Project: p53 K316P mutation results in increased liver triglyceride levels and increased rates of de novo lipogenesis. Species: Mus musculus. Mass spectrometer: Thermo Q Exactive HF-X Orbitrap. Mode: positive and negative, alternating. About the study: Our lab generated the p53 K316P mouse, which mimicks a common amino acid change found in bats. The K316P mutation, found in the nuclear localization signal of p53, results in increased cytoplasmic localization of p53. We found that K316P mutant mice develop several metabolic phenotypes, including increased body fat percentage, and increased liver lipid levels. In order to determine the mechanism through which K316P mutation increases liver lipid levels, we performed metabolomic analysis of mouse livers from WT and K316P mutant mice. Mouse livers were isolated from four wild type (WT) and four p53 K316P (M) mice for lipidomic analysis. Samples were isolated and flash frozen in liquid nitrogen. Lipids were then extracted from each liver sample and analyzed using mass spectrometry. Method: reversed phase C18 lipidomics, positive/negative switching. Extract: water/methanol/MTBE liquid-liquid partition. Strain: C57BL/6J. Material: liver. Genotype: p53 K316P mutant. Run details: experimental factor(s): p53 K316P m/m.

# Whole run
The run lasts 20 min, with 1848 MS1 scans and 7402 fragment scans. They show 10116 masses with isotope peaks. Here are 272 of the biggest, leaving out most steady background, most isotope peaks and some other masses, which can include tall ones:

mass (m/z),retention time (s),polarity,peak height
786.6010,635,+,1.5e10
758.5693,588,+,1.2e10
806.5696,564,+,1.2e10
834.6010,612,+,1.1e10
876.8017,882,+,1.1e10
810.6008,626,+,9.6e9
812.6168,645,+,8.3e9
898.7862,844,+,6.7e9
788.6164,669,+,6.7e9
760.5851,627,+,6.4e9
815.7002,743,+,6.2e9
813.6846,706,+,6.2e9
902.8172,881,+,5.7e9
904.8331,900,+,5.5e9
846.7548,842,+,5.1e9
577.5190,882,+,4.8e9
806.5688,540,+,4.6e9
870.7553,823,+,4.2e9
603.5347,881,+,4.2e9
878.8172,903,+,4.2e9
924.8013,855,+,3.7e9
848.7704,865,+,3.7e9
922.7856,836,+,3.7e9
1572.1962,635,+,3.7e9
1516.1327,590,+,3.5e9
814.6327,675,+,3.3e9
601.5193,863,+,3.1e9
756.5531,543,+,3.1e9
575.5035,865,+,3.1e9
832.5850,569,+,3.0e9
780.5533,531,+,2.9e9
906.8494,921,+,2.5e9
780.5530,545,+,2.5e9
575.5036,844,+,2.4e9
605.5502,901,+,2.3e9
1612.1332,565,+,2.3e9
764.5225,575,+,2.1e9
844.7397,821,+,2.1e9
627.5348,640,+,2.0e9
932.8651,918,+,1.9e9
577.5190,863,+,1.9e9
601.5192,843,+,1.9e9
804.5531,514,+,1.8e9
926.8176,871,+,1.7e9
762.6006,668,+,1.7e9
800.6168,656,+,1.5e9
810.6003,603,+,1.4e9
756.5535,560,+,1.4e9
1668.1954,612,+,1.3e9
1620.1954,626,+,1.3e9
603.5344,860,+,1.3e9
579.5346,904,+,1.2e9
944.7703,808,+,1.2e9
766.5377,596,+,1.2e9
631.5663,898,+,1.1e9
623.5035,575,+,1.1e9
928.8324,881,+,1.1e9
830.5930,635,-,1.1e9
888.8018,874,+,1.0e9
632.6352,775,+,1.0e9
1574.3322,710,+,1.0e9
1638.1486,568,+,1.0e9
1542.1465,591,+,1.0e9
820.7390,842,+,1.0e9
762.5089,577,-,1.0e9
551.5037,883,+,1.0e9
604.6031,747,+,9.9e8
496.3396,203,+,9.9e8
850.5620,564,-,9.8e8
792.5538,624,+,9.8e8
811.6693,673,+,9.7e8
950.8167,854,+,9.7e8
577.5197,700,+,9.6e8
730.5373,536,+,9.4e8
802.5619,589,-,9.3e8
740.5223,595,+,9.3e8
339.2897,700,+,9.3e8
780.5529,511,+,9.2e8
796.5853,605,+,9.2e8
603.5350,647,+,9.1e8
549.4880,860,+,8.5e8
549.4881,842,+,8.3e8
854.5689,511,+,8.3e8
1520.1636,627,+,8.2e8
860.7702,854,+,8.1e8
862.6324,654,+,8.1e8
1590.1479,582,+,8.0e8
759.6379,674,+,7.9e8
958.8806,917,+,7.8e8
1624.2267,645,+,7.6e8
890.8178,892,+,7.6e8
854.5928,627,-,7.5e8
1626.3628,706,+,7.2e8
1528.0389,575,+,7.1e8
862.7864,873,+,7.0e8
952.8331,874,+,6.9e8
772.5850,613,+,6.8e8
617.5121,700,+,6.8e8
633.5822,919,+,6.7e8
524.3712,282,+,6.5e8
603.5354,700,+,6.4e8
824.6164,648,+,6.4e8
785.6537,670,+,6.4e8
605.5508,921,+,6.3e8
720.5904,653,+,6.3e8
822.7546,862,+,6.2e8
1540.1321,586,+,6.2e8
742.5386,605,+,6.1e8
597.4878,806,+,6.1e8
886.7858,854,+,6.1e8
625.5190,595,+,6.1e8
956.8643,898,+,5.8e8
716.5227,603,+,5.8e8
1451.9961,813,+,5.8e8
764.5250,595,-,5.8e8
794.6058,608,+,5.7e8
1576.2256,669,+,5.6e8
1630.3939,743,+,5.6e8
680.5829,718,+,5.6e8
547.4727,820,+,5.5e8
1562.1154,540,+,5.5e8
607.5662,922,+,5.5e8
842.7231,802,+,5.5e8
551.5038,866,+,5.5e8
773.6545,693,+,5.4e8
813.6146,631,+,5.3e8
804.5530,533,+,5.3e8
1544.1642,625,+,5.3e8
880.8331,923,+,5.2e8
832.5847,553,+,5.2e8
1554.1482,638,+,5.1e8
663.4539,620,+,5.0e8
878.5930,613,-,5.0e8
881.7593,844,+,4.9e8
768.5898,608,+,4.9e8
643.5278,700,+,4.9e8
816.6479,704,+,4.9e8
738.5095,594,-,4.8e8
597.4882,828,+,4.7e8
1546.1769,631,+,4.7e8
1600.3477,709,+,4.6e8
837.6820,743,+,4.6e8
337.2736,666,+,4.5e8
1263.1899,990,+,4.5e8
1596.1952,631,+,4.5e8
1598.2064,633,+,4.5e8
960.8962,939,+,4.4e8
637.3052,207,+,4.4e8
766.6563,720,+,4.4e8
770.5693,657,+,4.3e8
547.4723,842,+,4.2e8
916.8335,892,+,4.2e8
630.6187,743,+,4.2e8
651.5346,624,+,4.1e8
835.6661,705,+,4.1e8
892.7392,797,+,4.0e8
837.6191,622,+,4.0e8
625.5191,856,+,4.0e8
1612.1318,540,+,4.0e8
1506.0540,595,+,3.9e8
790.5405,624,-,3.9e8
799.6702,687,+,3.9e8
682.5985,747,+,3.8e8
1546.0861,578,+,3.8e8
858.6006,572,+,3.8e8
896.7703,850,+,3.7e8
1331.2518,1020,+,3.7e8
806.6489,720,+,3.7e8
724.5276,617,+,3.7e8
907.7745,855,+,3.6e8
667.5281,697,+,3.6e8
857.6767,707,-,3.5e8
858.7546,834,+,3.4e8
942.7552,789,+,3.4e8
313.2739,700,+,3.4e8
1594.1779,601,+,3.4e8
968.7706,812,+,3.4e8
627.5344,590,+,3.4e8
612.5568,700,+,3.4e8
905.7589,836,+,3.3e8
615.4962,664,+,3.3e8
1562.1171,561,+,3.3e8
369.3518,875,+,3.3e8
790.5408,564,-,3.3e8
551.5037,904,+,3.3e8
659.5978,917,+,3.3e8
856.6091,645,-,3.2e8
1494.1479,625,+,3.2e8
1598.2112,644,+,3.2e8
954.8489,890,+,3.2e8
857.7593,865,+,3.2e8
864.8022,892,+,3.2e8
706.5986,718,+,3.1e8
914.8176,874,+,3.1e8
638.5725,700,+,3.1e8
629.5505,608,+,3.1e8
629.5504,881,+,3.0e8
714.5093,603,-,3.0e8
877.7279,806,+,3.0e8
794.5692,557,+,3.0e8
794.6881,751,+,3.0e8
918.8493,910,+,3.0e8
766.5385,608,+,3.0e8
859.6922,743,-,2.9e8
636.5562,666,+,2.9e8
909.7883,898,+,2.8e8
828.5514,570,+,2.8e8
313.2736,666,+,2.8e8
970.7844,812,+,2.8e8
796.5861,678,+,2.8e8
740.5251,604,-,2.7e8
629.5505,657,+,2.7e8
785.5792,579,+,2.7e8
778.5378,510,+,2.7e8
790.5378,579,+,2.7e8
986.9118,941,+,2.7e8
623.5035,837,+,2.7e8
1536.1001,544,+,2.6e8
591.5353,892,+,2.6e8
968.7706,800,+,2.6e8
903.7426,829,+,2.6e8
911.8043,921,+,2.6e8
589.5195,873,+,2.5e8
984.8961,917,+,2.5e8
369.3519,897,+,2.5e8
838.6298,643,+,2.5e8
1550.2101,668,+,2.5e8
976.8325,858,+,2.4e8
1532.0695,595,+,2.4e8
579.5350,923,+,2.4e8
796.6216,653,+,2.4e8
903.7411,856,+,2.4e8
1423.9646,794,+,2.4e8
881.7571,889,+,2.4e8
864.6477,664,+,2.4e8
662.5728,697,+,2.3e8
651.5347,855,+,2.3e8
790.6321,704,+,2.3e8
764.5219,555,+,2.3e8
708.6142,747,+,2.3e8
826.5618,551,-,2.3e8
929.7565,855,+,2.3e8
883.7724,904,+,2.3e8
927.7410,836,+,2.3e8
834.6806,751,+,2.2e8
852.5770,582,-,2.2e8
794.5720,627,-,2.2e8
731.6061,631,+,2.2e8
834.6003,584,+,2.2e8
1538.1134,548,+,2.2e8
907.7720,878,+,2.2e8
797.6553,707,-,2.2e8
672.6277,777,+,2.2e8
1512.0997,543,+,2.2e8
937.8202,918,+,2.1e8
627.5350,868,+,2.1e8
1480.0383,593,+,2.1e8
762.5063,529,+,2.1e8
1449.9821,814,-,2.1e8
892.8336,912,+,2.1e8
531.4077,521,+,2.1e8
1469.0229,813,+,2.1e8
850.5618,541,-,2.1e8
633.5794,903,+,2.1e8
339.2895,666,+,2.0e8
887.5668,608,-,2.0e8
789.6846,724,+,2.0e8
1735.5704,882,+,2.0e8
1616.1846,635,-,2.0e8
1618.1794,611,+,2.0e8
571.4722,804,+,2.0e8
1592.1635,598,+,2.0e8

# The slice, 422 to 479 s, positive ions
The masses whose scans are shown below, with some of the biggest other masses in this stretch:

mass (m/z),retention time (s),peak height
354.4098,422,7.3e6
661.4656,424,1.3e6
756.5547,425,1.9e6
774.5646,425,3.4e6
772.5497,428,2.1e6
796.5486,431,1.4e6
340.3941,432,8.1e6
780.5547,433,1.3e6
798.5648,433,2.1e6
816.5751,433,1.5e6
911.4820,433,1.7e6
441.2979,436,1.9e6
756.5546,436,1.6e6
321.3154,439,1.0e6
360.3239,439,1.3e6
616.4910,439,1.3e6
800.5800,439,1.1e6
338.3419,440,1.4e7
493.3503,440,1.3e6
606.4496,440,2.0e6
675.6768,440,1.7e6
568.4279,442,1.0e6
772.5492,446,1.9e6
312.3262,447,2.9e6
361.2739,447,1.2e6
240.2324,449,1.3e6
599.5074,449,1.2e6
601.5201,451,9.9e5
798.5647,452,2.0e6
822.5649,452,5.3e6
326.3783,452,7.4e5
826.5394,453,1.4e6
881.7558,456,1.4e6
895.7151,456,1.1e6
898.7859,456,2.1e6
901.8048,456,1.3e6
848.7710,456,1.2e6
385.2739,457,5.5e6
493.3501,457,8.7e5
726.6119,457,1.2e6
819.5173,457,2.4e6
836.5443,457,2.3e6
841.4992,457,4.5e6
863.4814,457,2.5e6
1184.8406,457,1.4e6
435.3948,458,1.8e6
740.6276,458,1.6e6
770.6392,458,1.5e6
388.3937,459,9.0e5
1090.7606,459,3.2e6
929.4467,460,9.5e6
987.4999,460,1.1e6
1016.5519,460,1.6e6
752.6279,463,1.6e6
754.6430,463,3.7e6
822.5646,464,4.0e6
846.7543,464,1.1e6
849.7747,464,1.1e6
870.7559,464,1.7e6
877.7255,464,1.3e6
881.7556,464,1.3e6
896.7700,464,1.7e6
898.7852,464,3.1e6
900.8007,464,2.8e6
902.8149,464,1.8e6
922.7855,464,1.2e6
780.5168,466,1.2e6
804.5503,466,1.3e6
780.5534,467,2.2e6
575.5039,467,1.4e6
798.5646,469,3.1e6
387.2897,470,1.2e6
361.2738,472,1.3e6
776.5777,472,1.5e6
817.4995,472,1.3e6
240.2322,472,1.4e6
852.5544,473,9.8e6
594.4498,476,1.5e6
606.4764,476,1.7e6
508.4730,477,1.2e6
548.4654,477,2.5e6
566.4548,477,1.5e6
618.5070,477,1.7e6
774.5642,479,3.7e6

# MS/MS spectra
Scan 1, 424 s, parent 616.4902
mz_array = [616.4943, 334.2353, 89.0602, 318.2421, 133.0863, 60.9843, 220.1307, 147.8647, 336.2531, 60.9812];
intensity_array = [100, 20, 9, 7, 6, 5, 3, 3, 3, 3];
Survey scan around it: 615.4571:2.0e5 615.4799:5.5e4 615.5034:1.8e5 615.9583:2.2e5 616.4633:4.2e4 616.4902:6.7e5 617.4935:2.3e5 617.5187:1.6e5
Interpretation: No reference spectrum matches. No confident formula. Low-mass fragments fit 133.0863 C6H13O3+, 89.0602 C4H9O2+. Commonly read as 133.0863 (polyethylene glycol unit), 89.0602 (polyethylene glycol unit), though other structures fit.

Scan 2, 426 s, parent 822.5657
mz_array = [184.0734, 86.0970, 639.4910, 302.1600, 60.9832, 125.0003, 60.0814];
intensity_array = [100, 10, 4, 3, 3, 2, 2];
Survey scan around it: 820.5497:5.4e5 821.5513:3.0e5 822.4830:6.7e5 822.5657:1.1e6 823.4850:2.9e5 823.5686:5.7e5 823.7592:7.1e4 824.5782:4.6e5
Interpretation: C46H81NO9P+; most likely C46H80NO9P as [M+H]+. No structure assigned. Estimated probability 0.88.
Fragment ions: 86.0970 C5H12N+; 184.0734 C5H15NO4P+; 639.4910 C41H68O3P+

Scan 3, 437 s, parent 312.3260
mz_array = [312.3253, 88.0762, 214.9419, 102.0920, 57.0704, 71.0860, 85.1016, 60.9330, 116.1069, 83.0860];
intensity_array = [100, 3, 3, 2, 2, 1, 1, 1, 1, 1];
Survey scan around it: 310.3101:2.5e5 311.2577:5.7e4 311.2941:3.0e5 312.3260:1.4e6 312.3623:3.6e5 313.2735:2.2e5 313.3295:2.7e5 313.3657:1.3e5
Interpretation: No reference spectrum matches. No confident formula. Low-mass fragments fit 102.0920 C5H12NO+, 88.0762 C4H10NO+, 85.1016 C6H13+, 83.0860 C6H11+, 71.0860 C5H11+, 57.0704 C4H9+.

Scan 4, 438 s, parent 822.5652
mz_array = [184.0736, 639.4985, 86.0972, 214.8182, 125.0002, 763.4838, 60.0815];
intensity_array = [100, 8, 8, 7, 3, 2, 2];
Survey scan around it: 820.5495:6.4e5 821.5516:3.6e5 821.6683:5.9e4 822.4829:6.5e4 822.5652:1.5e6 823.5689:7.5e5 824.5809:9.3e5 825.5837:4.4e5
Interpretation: C46H81NO9P+; most likely C46H80NO9P as [M+H]+. No structure assigned. Estimated probability 0.88.
Fragment ions: 86.0972 C5H12N+; 184.0736 C5H15NO4P+

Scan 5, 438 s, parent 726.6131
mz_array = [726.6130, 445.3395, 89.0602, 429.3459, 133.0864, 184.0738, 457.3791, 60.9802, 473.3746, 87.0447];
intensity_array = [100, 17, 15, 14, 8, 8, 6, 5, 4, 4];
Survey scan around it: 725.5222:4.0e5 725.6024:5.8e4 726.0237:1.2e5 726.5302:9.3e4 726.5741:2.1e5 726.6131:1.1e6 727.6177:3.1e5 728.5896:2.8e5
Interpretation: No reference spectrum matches. No confident formula. Low-mass fragments fit 133.0864 C6H13O3+, 89.0602 C4H9O2+, 87.0447 C4H7O2+. Commonly read as 133.0864 (polyethylene glycol unit), 89.0602 (polyethylene glycol unit), though other structures fit.

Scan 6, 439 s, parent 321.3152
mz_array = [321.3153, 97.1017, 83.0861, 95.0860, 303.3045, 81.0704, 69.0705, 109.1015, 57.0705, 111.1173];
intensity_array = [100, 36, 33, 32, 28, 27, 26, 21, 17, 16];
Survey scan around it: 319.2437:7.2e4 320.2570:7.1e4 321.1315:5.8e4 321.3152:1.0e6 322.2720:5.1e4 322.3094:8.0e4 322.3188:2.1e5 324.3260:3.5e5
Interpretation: Ion formula C22H41O+; adduct and structure open. Estimated probability 1.00. Class: Fatty Acyls.
Fragment ions: 57.0705 C4H9+; 69.0705 C5H9+; 81.0704 C6H9+; 83.0861 C6H11+; 95.0860 C7H11+; 97.1017 C7H13+; 109.1015 C8H13+; 111.1173 C8H15+; 321.3153 precursor

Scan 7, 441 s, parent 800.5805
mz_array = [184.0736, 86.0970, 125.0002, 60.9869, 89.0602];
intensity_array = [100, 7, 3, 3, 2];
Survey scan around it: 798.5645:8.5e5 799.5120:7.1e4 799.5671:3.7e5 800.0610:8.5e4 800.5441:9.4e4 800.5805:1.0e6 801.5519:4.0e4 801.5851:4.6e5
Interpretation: Best ion formula, uncertain: C44H83NO9P+. Estimated probability 0.88. Class: Glycerophospholipids.
Fragment ions: 86.0970 C5H12N+; 184.0736 C5H15NO4P+

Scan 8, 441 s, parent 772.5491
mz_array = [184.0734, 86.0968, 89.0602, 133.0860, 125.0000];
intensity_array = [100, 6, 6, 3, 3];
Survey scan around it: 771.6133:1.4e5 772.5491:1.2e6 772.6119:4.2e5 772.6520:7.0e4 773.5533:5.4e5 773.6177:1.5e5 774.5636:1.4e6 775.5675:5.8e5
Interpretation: Likely the lipid PC 34:3;O (C42H78NO9P, [M+H]+). Estimated probability 0.86.
Fragment ions: 86.0968 C5H12N+; 184.0734 C5H15NO4P+

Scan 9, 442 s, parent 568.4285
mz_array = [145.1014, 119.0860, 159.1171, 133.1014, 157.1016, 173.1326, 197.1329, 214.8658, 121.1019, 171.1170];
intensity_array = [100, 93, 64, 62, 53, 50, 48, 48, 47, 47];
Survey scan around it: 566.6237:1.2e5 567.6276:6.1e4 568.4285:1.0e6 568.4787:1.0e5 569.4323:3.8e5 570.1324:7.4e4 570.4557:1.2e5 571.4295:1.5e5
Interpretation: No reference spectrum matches. Candidate ion formulas, none certain: C36H59NO2P+, score 0.17. Low-mass fragments fit 173.1326 C13H17+, 171.1170 C13H15+, 159.1171 C12H15+, 157.1016 C12H13+, 145.1014 C11H13+, 133.1014 C10H13+, 121.1019 C9H13+, 119.0860 C9H11+.

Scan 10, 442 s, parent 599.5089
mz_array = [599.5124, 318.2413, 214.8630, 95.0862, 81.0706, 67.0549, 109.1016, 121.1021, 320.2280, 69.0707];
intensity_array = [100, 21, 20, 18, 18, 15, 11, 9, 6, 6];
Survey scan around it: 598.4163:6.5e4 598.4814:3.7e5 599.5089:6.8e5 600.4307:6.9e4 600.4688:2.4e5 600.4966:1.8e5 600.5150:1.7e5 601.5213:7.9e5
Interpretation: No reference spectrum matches. No confident formula. Low-mass fragments fit 121.1021 C9H13+, 109.1016 C8H13+, 95.0862 C7H11+, 81.0706 C6H9+, 69.0707 C5H9+, 67.0549 C5H7+.

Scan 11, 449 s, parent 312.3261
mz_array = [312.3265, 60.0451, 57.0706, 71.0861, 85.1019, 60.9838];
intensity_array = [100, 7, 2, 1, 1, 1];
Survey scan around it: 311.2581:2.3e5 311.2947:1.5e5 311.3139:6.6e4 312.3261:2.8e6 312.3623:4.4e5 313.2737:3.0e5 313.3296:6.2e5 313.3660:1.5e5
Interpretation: C20H42NO+; most likely C20H41NO as [M+H]+. No structure assigned. Estimated probability 0.98.
Fragment ions: 57.0706 C4H9+; 60.0451 C2H6NO+; 71.0861 C5H11+; 85.1019 C6H13+; 312.3265 precursor
Chance of each structure for C20H41NO [M+H]+: N-octadecylacetamide, CCCCCCCCCCCCCCCCCCNC(C)=O: 0.46; not listed: 0.54

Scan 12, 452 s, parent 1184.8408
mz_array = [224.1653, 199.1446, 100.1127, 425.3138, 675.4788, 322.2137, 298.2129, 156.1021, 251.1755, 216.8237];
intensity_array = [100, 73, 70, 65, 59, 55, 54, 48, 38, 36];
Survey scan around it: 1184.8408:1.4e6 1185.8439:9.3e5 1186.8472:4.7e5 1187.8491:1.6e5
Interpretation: [M+H]+ of C62H109N11O11; a weak lead is CC=CCC(C)C=C1C(=O)NC(CC)C(=O)N(C)CC(=O)N(C)C(CC(C)C)C(=O)NC(C(C)C)C(=O)N(C)C(CC(C)C)C(=O)NC(C)C(=O)NC(C)C(=O)N(C)C(CC(C)C)C(=O)N(C)C(CC(C)C)C(=O)N(C)C(C(C)C)C(=O)N1C or something close to it. Estimated probability 0.52.
Fragment ions: 100.1127 C6H14N+; 156.1021 C8H14NO2+; 199.1446 C10H19N2O2+; 224.1653 C13H22NO2+; 251.1755 C14H23N2O2+; 298.2129 C15H28N3O3+; 322.2137 C17H28N3O3+
Chance of each structure: CC=CCC(C)C=C1C(=O)NC(CC)C(=O)N(C)CC(=O)N(C)C(CC(C)C)C(=O)NC(C(C)C)C(=O)N(C)C(CC(C)C)C(=O)NC(C)C(=O)NC(C)C(=O)N(C)C(CC(C)C)C(=O)N(C)C(CC(C)C)C(=O)N(C)C(C(C)C)C(=O)N1C as [M+H]+: 0.21; CC=CCC(C)C1CC(C)C2C(=O)N(C)C1C(=O)NC(CC)C(=O)N(C)CC(=O)N(C)C(CC(C)C)C(=O)NC(C(C)C)C(=O)N(C)C(CC(C)C)C(=O)NC(C)C(=O)NC(C)C(=O)N(C)C(CC(C)C)C(=O)N(C)C(CC(C)C)C(=O)N2C as [M+H]+: 0.05; Isocyclosporin A, CC=CCC(C)C1OC(=O)C(C(C)C)N(C)C(=O)C(CC(C)C)N(C)C(=O)C(CC(C)C)N(C)C(=O)C(C)NC(=O)C(C)NC(=O)C(CC(C)C)N(C)C(=O)C(C(C)C)NC(=O)C(CC(C)C)N(C)C(=O)CN(C)C(=O)C(CC)NC(=O)C1NC as [M+H-H2O]+: 0.03; not listed: 0.71

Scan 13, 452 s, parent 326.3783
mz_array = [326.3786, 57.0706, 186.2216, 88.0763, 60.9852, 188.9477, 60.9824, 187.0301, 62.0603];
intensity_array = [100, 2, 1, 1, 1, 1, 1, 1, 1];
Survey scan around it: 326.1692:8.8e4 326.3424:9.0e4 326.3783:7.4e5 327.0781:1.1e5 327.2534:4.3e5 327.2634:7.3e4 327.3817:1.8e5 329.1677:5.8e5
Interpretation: Ion formula C22H48N+; adduct and structure open. This scan alone may not settle the call.

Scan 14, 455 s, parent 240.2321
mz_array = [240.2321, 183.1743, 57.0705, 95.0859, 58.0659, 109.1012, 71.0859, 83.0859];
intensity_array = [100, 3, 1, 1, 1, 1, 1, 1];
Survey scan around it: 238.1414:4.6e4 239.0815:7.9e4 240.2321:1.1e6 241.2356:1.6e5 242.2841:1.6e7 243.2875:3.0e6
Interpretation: Ion formula C15H30NO+; adduct and structure open. Estimated probability 1.00.
Fragment ions: 57.0705 C4H9+; 58.0659 C3H8N+; 71.0859 C5H11+; 83.0859 C6H11+; 95.0859 C7H11+; 109.1012 C8H13+; 183.1743 C12H23O+; 240.2321 precursor

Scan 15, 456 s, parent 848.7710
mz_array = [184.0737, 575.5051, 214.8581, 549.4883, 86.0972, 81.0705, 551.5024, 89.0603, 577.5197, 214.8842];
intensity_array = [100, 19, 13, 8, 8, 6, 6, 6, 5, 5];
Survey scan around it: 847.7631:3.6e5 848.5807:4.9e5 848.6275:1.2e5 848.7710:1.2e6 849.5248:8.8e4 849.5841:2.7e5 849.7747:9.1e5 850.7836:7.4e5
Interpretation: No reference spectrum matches. No confident formula. Low-mass fragments fit 89.0603 C4H9O2+, 86.0972 C5H12N+, 81.0705 C6H9+.

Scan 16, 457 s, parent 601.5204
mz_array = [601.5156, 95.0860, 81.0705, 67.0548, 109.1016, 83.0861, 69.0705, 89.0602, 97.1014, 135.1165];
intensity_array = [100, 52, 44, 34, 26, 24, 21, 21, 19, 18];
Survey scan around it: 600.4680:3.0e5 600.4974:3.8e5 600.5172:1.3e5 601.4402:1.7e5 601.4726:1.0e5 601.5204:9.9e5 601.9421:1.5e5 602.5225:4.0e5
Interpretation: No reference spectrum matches. No confident formula. Low-mass fragments fit 109.1016 C8H13+, 97.1014 C7H13+, 95.0860 C7H11+, 89.0602 C4H9O2+, 83.0861 C6H11+, 81.0705 C6H9+, 69.0705 C5H9+, 67.0548 C5H7+. Commonly read as 89.0602 (polyethylene glycol unit), though other structures fit.

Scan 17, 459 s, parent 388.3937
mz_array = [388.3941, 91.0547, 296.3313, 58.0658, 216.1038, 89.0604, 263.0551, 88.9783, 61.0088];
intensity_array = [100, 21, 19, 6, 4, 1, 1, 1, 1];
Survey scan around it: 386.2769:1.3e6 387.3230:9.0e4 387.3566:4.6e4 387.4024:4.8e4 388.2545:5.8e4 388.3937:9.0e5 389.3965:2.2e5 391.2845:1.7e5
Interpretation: [M]+ of C27H50N: N-Benzyldimethylstearyl ammonium, CCCCCCCCCCCCCCCCCC[N+](C)(C)Cc1ccccc1, or an isomer much like it. Estimated probability 0.95.
Fragment ions: 58.0658 C3H8N+; 91.0547 C7H7+; 296.3313 C20H42N+; 388.3941 precursor

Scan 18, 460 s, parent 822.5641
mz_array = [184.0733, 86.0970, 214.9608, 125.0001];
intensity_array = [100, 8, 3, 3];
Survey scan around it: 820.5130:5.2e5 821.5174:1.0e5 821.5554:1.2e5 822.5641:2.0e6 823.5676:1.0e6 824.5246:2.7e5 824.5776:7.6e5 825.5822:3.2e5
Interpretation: C46H81NO9P+; most likely C46H80NO9P as [M+H]+. No structure assigned. Estimated probability 0.89. Class: Glycerophospholipids.
Fragment ions: 86.0970 C5H12N+; 184.0733 C5H15NO4P+

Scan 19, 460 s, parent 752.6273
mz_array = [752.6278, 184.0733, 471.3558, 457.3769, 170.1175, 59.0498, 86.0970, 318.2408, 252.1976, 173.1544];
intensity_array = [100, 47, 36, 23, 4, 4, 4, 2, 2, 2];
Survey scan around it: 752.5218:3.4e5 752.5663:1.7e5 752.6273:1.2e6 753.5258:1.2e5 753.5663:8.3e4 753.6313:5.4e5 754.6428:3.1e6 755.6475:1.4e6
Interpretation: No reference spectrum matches. No confident formula. Low-mass fragments fit 86.0970 C5H12N+, 59.0498 C3H7O+.

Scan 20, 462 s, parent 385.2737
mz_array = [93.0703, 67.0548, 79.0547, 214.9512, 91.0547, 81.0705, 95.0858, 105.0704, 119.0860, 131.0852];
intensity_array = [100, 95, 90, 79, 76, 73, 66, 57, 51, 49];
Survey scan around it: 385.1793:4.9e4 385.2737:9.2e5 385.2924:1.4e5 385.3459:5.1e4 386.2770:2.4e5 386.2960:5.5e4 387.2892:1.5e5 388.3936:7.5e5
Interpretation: Ion formula C25H37O3+; adduct and structure open. Estimated probability 0.99.
Fragment ions: 67.0548 C5H7+; 79.0547 C6H7+; 81.0705 C6H9+; 91.0547 C7H7+; 93.0703 C7H9+; 95.0858 C7H11+; 105.0704 C8H9+; 119.0860 C9H11+; 131.0852 C10H11+

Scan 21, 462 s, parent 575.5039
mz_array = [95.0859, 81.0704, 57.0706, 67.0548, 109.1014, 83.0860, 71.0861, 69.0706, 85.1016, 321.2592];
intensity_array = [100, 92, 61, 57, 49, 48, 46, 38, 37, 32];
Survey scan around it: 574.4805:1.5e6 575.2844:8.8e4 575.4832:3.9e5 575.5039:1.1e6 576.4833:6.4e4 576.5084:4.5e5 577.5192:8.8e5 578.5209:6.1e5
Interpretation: Ion formula C37H67O4+; adduct and structure open. Estimated probability 1.00.
Fragment ions: 57.0706 C4H9+; 67.0548 C5H7+; 69.0706 C5H9+; 71.0861 C5H11+; 81.0704 C6H9+; 83.0860 C6H11+; 85.1016 C6H13+; 95.0859 C7H11+; 109.1014 C8H13+

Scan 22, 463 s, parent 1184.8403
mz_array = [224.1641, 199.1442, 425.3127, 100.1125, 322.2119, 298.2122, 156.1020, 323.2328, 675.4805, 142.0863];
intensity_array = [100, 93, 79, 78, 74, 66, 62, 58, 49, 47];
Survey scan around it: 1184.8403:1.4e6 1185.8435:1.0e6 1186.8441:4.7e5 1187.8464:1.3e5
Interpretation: [M+H]+ of C62H109N11O11; a weak lead is CC=CCC(C)C=C1C(=O)NC(CC)C(=O)N(C)CC(=O)N(C)C(CC(C)C)C(=O)NC(C(C)C)C(=O)N(C)C(CC(C)C)C(=O)NC(C)C(=O)NC(C)C(=O)N(C)C(CC(C)C)C(=O)N(C)C(CC(C)C)C(=O)N(C)C(C(C)C)C(=O)N1C or something close to it. Estimated probability 0.52.
Fragment ions: 100.1125 C6H14N+; 142.0863 C7H12NO2+; 156.1020 C8H14NO2+; 199.1442 C10H19N2O2+; 224.1641 C11H20N4O+•; 322.2119 C13H24N9O+
Chance of each structure: CC=CCC(C)C=C1C(=O)NC(CC)C(=O)N(C)CC(=O)N(C)C(CC(C)C)C(=O)NC(C(C)C)C(=O)N(C)C(CC(C)C)C(=O)NC(C)C(=O)NC(C)C(=O)N(C)C(CC(C)C)C(=O)N(C)C(CC(C)C)C(=O)N(C)C(C(C)C)C(=O)N1C as [M+H]+: 0.21; CC=CCC(C)C1CC(C)C2C(=O)N(C)C1C(=O)NC(CC)C(=O)N(C)CC(=O)N(C)C(CC(C)C)C(=O)NC(C(C)C)C(=O)N(C)C(CC(C)C)C(=O)NC(C)C(=O)NC(C)C(=O)N(C)C(CC(C)C)C(=O)N(C)C(CC(C)C)C(=O)N2C as [M+H]+: 0.05; Isocyclosporin A, CC=CCC(C)C1OC(=O)C(C(C)C)N(C)C(=O)C(CC(C)C)N(C)C(=O)C(CC(C)C)N(C)C(=O)C(C)NC(=O)C(C)NC(=O)C(CC(C)C)N(C)C(=O)C(C(C)C)NC(=O)C(CC(C)C)N(C)C(=O)CN(C)C(=O)C(CC)NC(=O)C1NC as [M+H-H2O]+: 0.03; not listed: 0.71

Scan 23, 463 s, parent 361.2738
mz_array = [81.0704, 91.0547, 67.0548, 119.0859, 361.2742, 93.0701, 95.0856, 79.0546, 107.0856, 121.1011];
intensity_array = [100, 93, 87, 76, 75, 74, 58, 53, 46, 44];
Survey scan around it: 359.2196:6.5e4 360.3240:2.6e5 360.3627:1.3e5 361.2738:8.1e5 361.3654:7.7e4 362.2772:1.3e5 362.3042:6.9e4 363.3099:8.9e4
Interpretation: Ion formula C23H37O3+; adduct and structure open. Estimated probability 1.00.
Fragment ions: 67.0548 C5H7+; 79.0546 C6H7+; 81.0704 C6H9+; 91.0547 C7H7+; 93.0701 C7H9+; 95.0856 C7H11+; 107.0856 C8H11+; 119.0859 C9H11+; 121.1011 C9H13+; 361.2742 precursor

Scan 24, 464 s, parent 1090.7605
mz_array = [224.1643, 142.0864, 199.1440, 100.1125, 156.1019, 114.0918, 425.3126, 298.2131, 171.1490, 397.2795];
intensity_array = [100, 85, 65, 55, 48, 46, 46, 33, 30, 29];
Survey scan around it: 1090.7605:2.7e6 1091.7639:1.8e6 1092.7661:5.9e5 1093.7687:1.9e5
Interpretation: C55H100N11O11+; most likely C55H99N11O11 as [M+H]+. No structure assigned. Estimated probability 0.78.
Fragment ions: 100.1125 C6H14N+; 114.0918 C6H12NO+; 142.0864 C7H12NO2+; 156.1019 C8H14NO2+; 171.1490 C9H19N2O+; 199.1440 C10H19N2O2+; 224.1643 C11H20N4O+•; 298.2131 C15H28N3O3+
Chance of each structure for C55H99N11O11 [M+H]+: CCC1NC(=O)CN(C)C(=O)C(C(C)C)N(C)C(=O)C(CC(C)C)N(C)C(=O)C(CC(C)C)N(C)C(=O)C(C)NC(=O)C(C)NC(=O)C(CC(C)C)N(C)C(=O)C(C(C)C)NC(=O)C(CC(C)C)N(C)C(=O)CN(C)C1=O: 0.17; not listed: 0.83

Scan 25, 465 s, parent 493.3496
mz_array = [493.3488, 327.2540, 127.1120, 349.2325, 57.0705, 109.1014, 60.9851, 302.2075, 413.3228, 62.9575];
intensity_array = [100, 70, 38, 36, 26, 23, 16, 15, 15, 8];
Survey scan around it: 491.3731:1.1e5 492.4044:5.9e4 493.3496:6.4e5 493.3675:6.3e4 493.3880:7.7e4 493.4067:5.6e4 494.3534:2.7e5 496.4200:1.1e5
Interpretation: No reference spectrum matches. No confident formula. Low-mass fragments fit 127.1120 C8H15O+, 109.1014 C8H13+, 57.0705 C4H9+.

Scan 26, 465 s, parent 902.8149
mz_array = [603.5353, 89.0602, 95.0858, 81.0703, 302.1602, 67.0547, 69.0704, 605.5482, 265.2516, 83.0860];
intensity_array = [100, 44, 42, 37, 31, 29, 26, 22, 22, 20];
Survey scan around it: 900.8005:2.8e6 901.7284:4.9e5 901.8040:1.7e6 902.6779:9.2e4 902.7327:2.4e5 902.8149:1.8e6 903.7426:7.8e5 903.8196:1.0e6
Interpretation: Best ion formula, uncertain: C57H108NO6+. Estimated probability 0.76.
Fragment ions: 67.0547 C5H7+; 69.0704 C5H9+; 81.0703 C6H9+; 83.0860 C6H11+; 95.0858 C7H11+; 302.1602 C14H24NO6+; 603.5353 C39H71O4+

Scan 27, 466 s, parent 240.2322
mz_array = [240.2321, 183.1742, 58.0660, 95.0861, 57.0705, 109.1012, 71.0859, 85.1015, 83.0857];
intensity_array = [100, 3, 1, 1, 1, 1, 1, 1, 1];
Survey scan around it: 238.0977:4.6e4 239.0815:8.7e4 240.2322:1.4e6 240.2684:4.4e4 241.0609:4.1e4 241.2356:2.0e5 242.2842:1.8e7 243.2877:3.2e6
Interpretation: Ion formula C15H30NO+; adduct and structure open. Estimated probability 1.00.
Fragment ions: 57.0705 C4H9+; 58.0660 C3H8N+; 71.0859 C5H11+; 83.0857 C6H11+; 85.1015 C6H13+; 95.0861 C7H11+; 109.1012 C8H13+; 183.1742 C12H23O+; 240.2321 precursor
Chance of each structure: Lauric isopropanolamide, CCCCCCCCCCCC(=O)NCC(C)O as [M+H-H2O]+: 0.15; N-cyclopropyldodecanamide, CCCCCCCCCCCC(=O)NC1CC1 as [M+H]+: 0.04; N-(3-hydroxypropyl)dodecanamide, CCCCCCCCCCCC(=O)NCCCO as [M+H-H2O]+: 0.04; not listed: 0.77

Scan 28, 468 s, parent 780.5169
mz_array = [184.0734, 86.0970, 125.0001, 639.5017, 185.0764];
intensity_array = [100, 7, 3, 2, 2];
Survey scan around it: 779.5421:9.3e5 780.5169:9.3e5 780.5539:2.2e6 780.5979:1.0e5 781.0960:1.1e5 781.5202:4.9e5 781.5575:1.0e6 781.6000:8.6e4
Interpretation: Best ion formula, uncertain: C43H75NO9P+. Estimated probability 0.68. The spectrum may be mixed.
Fragment ions: 86.0970 C5H12N+; 184.0734 C5H15NO4P+

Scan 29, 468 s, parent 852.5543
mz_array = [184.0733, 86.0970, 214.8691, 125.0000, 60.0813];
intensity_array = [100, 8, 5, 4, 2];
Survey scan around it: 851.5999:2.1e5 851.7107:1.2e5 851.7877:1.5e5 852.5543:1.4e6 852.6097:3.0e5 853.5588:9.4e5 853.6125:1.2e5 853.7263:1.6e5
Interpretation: Lipid: PC 42:11 (C50H78NO8P, [M+H]+).
Fragment ions: 86.0970 C5H12N+; 125.0000 C2H6O4P+; 184.0733 C5H15NO4P+

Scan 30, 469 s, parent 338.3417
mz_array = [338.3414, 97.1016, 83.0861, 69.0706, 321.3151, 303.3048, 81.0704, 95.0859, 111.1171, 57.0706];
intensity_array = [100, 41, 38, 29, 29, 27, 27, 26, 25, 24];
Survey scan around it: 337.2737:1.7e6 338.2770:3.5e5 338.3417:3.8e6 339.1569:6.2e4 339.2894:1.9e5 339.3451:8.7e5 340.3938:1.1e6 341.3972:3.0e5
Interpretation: C22H44NO+; most likely C22H43NO as [M+H]+. No structure assigned. Estimated probability 0.95.
Fragment ions: 57.0706 C4H9+; 69.0706 C5H9+; 81.0704 C6H9+; 83.0861 C6H11+; 95.0859 C7H11+; 97.1016 C7H13+; 111.1171 C8H15+; 303.3048 C22H39+; 321.3151 C22H41O+; 338.3414 precursor

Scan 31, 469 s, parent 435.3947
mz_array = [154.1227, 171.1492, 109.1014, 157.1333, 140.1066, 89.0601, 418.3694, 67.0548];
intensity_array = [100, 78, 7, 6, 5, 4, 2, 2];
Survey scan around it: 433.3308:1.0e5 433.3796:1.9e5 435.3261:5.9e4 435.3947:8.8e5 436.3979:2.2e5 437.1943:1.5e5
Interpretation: Ion formula C27H51N2O2+; adduct and structure open. Estimated probability 1.00.
Fragment ions: 109.1014 C8H13+; 140.1066 C8H14NO+; 154.1227 C9H16NO+; 157.1333 C8H17N2O+; 171.1492 C9H19N2O+

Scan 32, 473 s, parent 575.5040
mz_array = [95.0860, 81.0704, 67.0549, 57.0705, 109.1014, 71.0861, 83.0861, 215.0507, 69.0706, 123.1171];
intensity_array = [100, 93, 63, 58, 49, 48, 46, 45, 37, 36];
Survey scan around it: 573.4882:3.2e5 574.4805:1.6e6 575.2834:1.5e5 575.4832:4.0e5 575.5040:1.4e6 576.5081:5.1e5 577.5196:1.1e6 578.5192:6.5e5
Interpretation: Ion formula C37H67O4+; adduct and structure open. Estimated probability 1.00.
Fragment ions: 57.0705 C4H9+; 67.0549 C5H7+; 69.0706 C5H9+; 71.0861 C5H11+; 81.0704 C6H9+; 83.0861 C6H11+; 95.0860 C7H11+; 109.1014 C8H13+; 123.1171 C9H15+

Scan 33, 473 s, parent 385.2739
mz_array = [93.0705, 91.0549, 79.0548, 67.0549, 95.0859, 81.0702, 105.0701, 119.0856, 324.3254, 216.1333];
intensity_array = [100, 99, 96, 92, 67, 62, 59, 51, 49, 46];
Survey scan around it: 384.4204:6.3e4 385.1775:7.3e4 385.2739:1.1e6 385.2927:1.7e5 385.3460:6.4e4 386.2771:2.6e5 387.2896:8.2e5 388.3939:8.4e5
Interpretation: Ion formula C25H37O3+; adduct and structure open. Estimated probability 0.99.
Fragment ions: 67.0549 C5H7+; 79.0548 C6H7+; 81.0702 C6H9+; 91.0549 C7H7+; 93.0705 C7H9+; 95.0859 C7H11+; 105.0701 C8H9+; 119.0856 C9H11+

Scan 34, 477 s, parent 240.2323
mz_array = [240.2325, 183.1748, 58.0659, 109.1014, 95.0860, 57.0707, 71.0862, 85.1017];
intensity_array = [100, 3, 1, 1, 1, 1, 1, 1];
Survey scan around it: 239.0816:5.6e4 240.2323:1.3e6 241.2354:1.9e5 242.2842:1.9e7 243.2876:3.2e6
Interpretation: Ion formula C15H30NO+; adduct and structure open. Estimated probability 1.00.
Fragment ions: 57.0707 C4H9+; 58.0659 C3H8N+; 71.0862 C5H11+; 85.1017 C6H13+; 95.0860 C7H11+; 109.1014 C8H13+; 183.1748 C12H23O+; 240.2325 precursor

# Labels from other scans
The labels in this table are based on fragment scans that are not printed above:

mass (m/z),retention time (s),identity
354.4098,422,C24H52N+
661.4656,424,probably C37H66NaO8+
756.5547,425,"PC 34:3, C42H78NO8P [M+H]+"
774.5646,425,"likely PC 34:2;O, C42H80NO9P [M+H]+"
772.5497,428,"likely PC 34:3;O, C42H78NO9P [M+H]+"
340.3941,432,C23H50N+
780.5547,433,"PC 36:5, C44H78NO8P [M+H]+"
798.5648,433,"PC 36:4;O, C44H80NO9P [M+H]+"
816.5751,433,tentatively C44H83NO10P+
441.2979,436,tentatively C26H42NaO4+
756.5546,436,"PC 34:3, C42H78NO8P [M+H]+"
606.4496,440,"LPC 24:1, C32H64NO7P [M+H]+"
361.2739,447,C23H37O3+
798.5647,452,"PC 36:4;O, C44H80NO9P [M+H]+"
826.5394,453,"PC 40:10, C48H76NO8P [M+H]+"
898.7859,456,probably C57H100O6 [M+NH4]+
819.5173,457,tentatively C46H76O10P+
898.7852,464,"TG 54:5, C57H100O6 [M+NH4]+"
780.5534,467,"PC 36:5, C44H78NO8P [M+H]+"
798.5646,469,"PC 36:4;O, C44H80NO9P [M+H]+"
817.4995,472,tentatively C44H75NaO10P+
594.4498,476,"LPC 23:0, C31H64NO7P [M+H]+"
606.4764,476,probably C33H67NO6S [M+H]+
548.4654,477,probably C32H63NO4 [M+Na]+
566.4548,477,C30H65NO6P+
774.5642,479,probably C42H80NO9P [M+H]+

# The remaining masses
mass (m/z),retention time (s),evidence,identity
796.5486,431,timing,probably [M+Na]+ of the molecule that gives 774.5646 (likely PC 34:2;O)
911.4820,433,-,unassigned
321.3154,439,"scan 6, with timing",probably [M+H-NH3]+ of the molecule that gives 338.3419 (C22H43NO)
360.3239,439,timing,probably [M+Na]+ of the molecule that gives 338.3419 (C22H43NO)
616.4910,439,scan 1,unassigned
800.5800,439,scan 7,tentatively C44H83NO9P+
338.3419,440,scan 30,probably C22H43NO [M+H]+
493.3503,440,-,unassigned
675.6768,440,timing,probably [2M+H]+ of the molecule that gives 338.3419 (C22H43NO)
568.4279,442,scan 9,unassigned
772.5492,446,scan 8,"likely PC 34:3;O, C42H78NO9P [M+H]+"
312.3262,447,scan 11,probably C20H41NO [M+H]+
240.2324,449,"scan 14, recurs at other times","C15H30NO+ (perhaps background, or a peak's tail)"
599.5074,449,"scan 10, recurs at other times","unassigned (perhaps background, or a peak's tail)"
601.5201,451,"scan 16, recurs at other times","unassigned (perhaps background, or a peak's tail)"
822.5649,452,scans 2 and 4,probably C46H80NO9P [M+H]+
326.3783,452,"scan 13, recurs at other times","probably C22H48N+ (perhaps background, or a peak's tail)"
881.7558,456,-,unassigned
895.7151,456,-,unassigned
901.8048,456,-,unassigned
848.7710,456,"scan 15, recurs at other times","unassigned (perhaps background, or a peak's tail)"
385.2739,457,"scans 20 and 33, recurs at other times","C25H37O3+ (perhaps background, or a peak's tail)"
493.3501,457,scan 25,unassigned
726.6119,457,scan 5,unassigned
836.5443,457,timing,probably [M+NH4]+ of the molecule that gives 819.5173 (tentatively C46H75O10P)
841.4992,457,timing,probably [M+Na]+ of the molecule that gives 819.5173 (tentatively C46H75O10P)
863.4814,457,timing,probably [M+2Na-H]+ of the molecule that gives 819.5173 (tentatively C46H75O10P)
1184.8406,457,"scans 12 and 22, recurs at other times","tentatively CC=CCC(C)C=C1C(=O)NC(CC)C(=O)N(C)CC(=O)N(C)C(CC(C)C)C(=O)NC(C(C)C)C(=O)N(C)C(CC(C)C)C(=O)NC(C)C(=O)NC(C)C(=O)N(C)C(CC(C)C)C(=O)N(C)C(CC(C)C)C(=O)N(C)C(C(C)C)C(=O)N1C or an isomer, C62H109N11O11 [M+H]+ (perhaps background, or a peak's tail)"
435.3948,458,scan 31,C27H51N2O2+
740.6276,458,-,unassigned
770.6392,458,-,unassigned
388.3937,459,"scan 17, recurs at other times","N-Benzyldimethylstearyl ammonium or an isomer, C27H50N [M]+, usually a lab contaminant (perhaps background, or a peak's tail)"
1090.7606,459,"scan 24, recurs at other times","probably C55H99N11O11 [M+H]+ (perhaps background, or a peak's tail)"
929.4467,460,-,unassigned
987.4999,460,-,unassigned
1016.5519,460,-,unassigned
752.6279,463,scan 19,unassigned
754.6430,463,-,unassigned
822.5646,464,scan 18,probably C46H80NO9P [M+H]+
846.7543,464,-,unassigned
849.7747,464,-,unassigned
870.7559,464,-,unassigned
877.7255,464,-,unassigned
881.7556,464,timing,probably [M+H]+ of the molecule that gives 898.7852 (TG 54:5)
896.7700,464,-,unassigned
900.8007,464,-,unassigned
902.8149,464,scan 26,tentatively C57H108NO6+
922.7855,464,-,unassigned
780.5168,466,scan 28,tentatively C43H75NO9P+ (the spectrum may be mixed)
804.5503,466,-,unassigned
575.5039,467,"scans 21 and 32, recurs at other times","C37H67O4+ (perhaps background, or a peak's tail)"
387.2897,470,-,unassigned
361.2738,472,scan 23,C23H37O3+
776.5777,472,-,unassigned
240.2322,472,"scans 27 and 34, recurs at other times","C15H30NO+ (perhaps background, or a peak's tail)"
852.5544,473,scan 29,"PC 42:11, C50H78NO8P [M+H]+"
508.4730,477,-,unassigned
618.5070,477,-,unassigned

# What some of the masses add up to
- At 425 s, 2 masses probably come from one molecule, likely PC 34:2;O (C42H80NO9P): 774.5646 [M+H]+ and 796.5486 [M+Na]+.
- At 440 s, 4 masses probably come from one molecule, C22H43NO: 338.3419 [M+H]+, 360.3239 [M+Na]+, 675.6768 [2M+H]+ and 321.3154 [M+H-NH3]+.
- At 457 s, 4 masses probably come from one molecule, C46H75O10P: 819.5173 [M+H]+, 841.4992 [M+Na]+, 836.5443 [M+NH4]+ and 863.4814 [M+2Na-H]+.
- At 464 s, 2 masses probably come from one molecule, TG 54:5 (C57H100O6): 898.7852 [M+NH4]+ and 881.7556 [M+H]+.